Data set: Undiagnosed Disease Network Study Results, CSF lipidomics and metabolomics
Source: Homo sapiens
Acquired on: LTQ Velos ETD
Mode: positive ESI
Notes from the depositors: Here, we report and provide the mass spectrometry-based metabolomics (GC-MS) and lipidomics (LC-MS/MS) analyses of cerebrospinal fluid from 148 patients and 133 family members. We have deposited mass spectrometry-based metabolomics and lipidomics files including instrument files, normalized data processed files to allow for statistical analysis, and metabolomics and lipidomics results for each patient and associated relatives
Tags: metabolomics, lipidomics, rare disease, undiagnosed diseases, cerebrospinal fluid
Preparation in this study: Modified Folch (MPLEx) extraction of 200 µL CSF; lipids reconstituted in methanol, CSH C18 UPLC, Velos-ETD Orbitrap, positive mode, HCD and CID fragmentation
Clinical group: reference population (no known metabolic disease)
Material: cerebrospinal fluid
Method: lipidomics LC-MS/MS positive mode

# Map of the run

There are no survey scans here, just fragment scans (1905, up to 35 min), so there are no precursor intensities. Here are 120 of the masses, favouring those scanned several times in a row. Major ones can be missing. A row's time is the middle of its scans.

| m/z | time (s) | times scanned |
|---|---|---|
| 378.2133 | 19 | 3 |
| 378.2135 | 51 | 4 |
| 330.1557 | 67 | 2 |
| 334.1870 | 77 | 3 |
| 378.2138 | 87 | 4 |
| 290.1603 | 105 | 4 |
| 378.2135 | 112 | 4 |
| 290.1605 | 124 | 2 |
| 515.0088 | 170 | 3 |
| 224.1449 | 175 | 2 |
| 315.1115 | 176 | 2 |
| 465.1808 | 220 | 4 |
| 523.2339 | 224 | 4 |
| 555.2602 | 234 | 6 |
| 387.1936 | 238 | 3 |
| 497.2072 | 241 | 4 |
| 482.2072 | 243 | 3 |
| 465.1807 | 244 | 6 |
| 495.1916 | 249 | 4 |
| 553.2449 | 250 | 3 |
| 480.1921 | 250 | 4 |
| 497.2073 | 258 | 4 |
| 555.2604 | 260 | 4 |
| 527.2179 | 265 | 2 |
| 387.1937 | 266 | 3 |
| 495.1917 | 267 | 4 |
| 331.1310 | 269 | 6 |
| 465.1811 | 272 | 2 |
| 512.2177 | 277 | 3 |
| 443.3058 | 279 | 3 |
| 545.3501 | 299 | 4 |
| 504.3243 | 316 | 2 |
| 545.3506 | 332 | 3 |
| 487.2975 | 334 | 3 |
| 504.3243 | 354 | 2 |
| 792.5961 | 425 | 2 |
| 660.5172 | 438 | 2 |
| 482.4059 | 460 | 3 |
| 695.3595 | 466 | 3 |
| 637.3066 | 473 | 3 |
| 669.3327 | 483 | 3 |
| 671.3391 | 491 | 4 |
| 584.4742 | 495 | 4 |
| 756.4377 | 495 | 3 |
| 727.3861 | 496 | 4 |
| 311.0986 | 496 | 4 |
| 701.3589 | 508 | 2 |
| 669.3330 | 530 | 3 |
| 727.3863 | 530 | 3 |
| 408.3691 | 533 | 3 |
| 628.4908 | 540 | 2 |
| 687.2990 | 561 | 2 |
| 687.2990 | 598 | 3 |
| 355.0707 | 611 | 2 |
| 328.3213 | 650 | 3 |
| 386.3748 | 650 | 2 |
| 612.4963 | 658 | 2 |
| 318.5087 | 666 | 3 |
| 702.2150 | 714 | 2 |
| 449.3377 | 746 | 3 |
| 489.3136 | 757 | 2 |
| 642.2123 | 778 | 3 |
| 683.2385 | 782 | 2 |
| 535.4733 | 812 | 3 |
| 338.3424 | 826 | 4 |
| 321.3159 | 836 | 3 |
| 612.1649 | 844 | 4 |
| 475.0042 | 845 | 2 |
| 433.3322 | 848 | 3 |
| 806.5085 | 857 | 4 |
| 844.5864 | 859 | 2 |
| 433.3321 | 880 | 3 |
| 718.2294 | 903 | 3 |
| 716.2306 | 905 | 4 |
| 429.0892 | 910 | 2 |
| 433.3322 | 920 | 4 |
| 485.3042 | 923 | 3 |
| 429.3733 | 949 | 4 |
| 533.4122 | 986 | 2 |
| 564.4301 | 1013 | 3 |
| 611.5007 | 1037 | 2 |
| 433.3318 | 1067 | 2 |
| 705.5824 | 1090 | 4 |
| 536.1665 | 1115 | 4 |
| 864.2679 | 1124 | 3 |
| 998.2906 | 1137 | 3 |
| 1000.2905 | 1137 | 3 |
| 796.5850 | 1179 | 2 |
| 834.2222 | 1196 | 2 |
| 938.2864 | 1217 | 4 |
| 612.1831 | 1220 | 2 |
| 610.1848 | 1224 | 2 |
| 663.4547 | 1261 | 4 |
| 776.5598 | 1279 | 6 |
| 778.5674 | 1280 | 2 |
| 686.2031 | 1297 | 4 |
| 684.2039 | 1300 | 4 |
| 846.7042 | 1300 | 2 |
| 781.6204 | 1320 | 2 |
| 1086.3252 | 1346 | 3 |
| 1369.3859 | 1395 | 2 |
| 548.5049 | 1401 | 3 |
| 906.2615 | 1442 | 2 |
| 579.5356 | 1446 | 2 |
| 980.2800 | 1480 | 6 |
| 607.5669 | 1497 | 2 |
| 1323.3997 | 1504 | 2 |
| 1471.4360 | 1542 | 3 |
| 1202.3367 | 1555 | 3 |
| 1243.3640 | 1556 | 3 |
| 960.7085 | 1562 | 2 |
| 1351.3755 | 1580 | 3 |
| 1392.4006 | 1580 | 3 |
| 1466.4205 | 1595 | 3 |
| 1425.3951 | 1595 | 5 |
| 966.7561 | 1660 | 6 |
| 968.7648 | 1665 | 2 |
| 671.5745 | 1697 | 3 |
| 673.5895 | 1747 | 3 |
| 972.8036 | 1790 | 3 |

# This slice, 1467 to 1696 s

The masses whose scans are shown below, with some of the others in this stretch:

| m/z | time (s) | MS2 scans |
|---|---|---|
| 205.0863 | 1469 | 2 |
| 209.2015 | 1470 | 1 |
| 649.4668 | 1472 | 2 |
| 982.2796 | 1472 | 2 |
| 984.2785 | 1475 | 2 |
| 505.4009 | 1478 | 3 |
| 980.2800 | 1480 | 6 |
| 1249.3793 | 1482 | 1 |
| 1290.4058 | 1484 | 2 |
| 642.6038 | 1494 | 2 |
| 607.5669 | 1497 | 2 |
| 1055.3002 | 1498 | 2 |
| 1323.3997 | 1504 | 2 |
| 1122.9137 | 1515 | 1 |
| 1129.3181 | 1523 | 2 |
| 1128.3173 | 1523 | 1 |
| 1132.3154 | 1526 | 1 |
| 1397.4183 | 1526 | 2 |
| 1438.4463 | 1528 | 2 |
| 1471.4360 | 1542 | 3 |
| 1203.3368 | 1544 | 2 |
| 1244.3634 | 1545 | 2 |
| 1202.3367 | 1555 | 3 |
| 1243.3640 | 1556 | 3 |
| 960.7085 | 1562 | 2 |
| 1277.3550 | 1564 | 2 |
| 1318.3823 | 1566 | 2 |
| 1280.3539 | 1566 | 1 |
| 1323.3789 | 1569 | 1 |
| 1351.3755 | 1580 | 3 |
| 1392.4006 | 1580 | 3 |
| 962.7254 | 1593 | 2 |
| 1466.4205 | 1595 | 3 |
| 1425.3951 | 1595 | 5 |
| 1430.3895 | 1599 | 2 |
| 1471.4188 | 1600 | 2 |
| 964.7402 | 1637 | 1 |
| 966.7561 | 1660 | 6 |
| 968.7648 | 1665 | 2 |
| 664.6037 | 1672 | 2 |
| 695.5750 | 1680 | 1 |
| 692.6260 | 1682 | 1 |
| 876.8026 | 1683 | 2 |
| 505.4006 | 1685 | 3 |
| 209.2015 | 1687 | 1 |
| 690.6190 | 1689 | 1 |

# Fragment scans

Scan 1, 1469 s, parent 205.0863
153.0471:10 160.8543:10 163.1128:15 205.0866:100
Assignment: Ion formula probably C12H13O3+. This scan alone may not settle the call.

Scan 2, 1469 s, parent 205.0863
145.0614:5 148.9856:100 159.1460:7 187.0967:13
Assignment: Ion formula probably C12H13O3+. This scan alone may not settle the call. Some main peaks are unassigned, so the spectrum may be mixed.

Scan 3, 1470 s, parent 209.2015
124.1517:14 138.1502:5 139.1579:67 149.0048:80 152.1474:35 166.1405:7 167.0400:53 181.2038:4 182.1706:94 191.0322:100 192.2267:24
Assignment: Ion formula C13H25N2+; adduct and structure open. This scan alone may not settle the call. Some main peaks are unassigned, so the spectrum may be mixed.

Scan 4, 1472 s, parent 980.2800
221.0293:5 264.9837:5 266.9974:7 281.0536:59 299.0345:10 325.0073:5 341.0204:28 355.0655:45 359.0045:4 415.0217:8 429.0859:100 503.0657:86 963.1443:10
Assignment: Reads as siloxane background ion. This scan alone may not settle the call. Confidence 0.93.

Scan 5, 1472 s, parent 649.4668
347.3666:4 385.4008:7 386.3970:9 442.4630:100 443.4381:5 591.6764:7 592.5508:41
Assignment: Ion formula C42H64O3P+; adduct and structure open. What was isolated is the M+2 isotope of that ion.

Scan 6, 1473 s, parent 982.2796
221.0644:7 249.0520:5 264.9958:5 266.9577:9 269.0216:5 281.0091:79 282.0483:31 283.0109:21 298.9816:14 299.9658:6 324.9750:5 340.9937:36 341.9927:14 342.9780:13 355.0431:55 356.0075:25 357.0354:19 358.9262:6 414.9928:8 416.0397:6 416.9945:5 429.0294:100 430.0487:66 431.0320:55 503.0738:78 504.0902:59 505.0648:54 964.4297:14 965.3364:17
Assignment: Reads as siloxane background ion. This scan alone may not settle the call. Confidence 0.93.

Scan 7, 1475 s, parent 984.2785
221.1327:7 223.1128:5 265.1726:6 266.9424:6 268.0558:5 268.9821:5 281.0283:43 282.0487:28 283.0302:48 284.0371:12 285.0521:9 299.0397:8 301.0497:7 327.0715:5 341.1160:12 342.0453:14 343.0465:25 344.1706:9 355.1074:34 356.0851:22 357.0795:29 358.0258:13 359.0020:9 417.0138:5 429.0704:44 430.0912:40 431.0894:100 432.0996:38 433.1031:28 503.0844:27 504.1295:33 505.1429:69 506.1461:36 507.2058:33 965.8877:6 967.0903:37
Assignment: Reads as siloxane background ion. This scan alone may not settle the call. Confidence 0.93.

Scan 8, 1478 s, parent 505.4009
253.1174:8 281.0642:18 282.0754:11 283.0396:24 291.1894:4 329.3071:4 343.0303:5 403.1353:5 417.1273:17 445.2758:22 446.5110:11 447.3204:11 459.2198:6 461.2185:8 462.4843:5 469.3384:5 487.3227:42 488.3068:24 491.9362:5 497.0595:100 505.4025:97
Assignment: Ion formula probably C30H53N2O4+. This scan alone may not settle the call. Some main peaks are unassigned, so the spectrum may be mixed.

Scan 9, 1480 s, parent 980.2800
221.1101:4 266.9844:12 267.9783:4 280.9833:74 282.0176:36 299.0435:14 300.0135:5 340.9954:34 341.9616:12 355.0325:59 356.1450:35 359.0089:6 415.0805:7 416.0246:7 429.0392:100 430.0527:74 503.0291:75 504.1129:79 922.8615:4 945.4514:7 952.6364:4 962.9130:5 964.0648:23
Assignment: Reads as siloxane background ion. This scan alone may not settle the call. Confidence 0.93.

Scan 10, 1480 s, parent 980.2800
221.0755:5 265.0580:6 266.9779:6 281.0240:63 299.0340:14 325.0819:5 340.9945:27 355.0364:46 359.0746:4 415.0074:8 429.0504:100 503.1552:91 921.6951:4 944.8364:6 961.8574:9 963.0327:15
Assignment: Reads as siloxane background ion. This scan alone may not settle the call. Confidence 0.93.

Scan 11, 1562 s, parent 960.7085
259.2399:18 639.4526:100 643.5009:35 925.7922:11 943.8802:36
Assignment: Ion formula probably C63H94NO6+. This scan alone may not settle the call. Confidence 0.71.
Assigned peaks: m/z 259.2399 C19H31+; m/z 639.4526 C47H59O+

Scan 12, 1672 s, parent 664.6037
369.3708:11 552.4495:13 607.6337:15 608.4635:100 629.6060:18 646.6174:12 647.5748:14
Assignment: Ion formula probably C45H78NO2+. This scan alone may not settle the call. Some main peaks are unassigned, so the spectrum may be mixed.

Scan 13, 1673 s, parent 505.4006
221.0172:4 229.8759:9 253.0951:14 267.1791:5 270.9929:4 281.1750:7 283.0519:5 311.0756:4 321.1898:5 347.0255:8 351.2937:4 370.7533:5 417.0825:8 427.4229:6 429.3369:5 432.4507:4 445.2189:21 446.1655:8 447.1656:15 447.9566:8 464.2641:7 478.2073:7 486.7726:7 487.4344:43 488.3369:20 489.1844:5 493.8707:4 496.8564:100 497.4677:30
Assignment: Ion formula probably C30H53N2O4+. This scan alone may not settle the call. Some main peaks are unassigned, so the spectrum may be mixed.

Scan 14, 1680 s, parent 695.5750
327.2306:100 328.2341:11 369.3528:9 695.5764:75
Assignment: Likely the lipid CE 20:4 (C47H76O2, [M+Na]+). Confidence 0.80.

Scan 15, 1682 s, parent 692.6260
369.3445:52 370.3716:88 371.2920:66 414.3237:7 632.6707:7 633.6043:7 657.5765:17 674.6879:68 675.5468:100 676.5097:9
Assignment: Ion formula probably C43H82NO5+. This scan alone may not settle the call.

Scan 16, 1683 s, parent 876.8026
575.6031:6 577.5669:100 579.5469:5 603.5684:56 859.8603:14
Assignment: Ion formula C55H106NO6+; adduct and structure open. This scan alone may not settle the call.

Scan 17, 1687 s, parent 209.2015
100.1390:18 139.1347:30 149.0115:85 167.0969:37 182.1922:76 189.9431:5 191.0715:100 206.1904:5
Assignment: Ion formula C13H25N2+; adduct and structure open. This scan alone may not settle the call.

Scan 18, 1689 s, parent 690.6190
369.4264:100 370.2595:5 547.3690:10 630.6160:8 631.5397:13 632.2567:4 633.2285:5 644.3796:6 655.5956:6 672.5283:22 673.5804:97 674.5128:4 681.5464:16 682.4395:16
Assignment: Ion formula probably C47H80NO2+. This scan alone may not settle the call.

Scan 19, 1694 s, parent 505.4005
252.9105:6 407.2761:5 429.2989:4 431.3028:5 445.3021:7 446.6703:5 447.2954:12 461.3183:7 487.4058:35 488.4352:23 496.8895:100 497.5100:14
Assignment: Ion formula probably C30H53N2O4+. This scan alone may not settle the call. Some main peaks are unassigned, so the spectrum may be mixed.

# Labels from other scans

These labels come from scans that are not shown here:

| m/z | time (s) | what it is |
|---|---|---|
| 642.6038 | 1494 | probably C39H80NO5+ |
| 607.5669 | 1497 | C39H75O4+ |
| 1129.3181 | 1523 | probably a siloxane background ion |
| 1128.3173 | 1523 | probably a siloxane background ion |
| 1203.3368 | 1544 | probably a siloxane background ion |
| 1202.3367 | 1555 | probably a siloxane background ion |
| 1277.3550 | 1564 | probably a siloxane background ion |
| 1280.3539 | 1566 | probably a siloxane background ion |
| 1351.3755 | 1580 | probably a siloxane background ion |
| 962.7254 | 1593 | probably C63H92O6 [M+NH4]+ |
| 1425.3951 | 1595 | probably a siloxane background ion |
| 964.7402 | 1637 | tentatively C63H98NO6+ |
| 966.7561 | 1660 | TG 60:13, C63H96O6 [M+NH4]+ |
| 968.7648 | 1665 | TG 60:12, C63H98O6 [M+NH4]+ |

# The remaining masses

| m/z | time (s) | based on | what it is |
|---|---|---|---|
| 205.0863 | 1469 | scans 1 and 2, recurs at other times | tentatively C12H13O3+ (perhaps background, or a peak's tail) |
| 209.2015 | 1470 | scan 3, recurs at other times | probably C13H25N2+ (the spectrum may be mixed) (perhaps background, or a peak's tail) |
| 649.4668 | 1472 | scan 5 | perhaps an isotope peak of C42H64O3P+ |
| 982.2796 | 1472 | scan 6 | probably a siloxane background ion |
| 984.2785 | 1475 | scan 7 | probably a siloxane background ion |
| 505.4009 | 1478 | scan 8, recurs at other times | tentatively C30H53N2O4+ (the spectrum may be mixed) (perhaps background, or a peak's tail) |
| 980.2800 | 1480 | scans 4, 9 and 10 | probably a siloxane background ion |
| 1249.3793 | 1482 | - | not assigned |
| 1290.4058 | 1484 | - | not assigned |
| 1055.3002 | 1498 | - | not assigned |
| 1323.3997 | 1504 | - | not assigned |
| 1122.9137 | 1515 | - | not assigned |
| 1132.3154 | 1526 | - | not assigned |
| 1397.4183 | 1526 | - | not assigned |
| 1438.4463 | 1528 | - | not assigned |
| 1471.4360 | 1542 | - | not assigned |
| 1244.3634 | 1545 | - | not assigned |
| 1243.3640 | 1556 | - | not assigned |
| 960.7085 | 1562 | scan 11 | tentatively C63H94NO6+ |
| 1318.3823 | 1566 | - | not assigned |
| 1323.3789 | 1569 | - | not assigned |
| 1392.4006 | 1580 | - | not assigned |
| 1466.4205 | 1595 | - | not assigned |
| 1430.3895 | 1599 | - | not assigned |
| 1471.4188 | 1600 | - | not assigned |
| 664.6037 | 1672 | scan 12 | tentatively C45H78NO2+ (the spectrum may be mixed) |
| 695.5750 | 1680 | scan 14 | likely CE 20:4, C47H76O2 [M+Na]+ |
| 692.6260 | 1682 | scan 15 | tentatively C43H82NO5+ |
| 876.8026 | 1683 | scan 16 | probably C55H106NO6+ |
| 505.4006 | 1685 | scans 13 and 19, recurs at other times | tentatively C30H53N2O4+ (the spectrum may be mixed) (perhaps background, or a peak's tail) |
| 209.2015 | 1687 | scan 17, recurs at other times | probably C13H25N2+ (perhaps background, or a peak's tail) |
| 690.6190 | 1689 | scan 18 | tentatively C47H80NO2+ |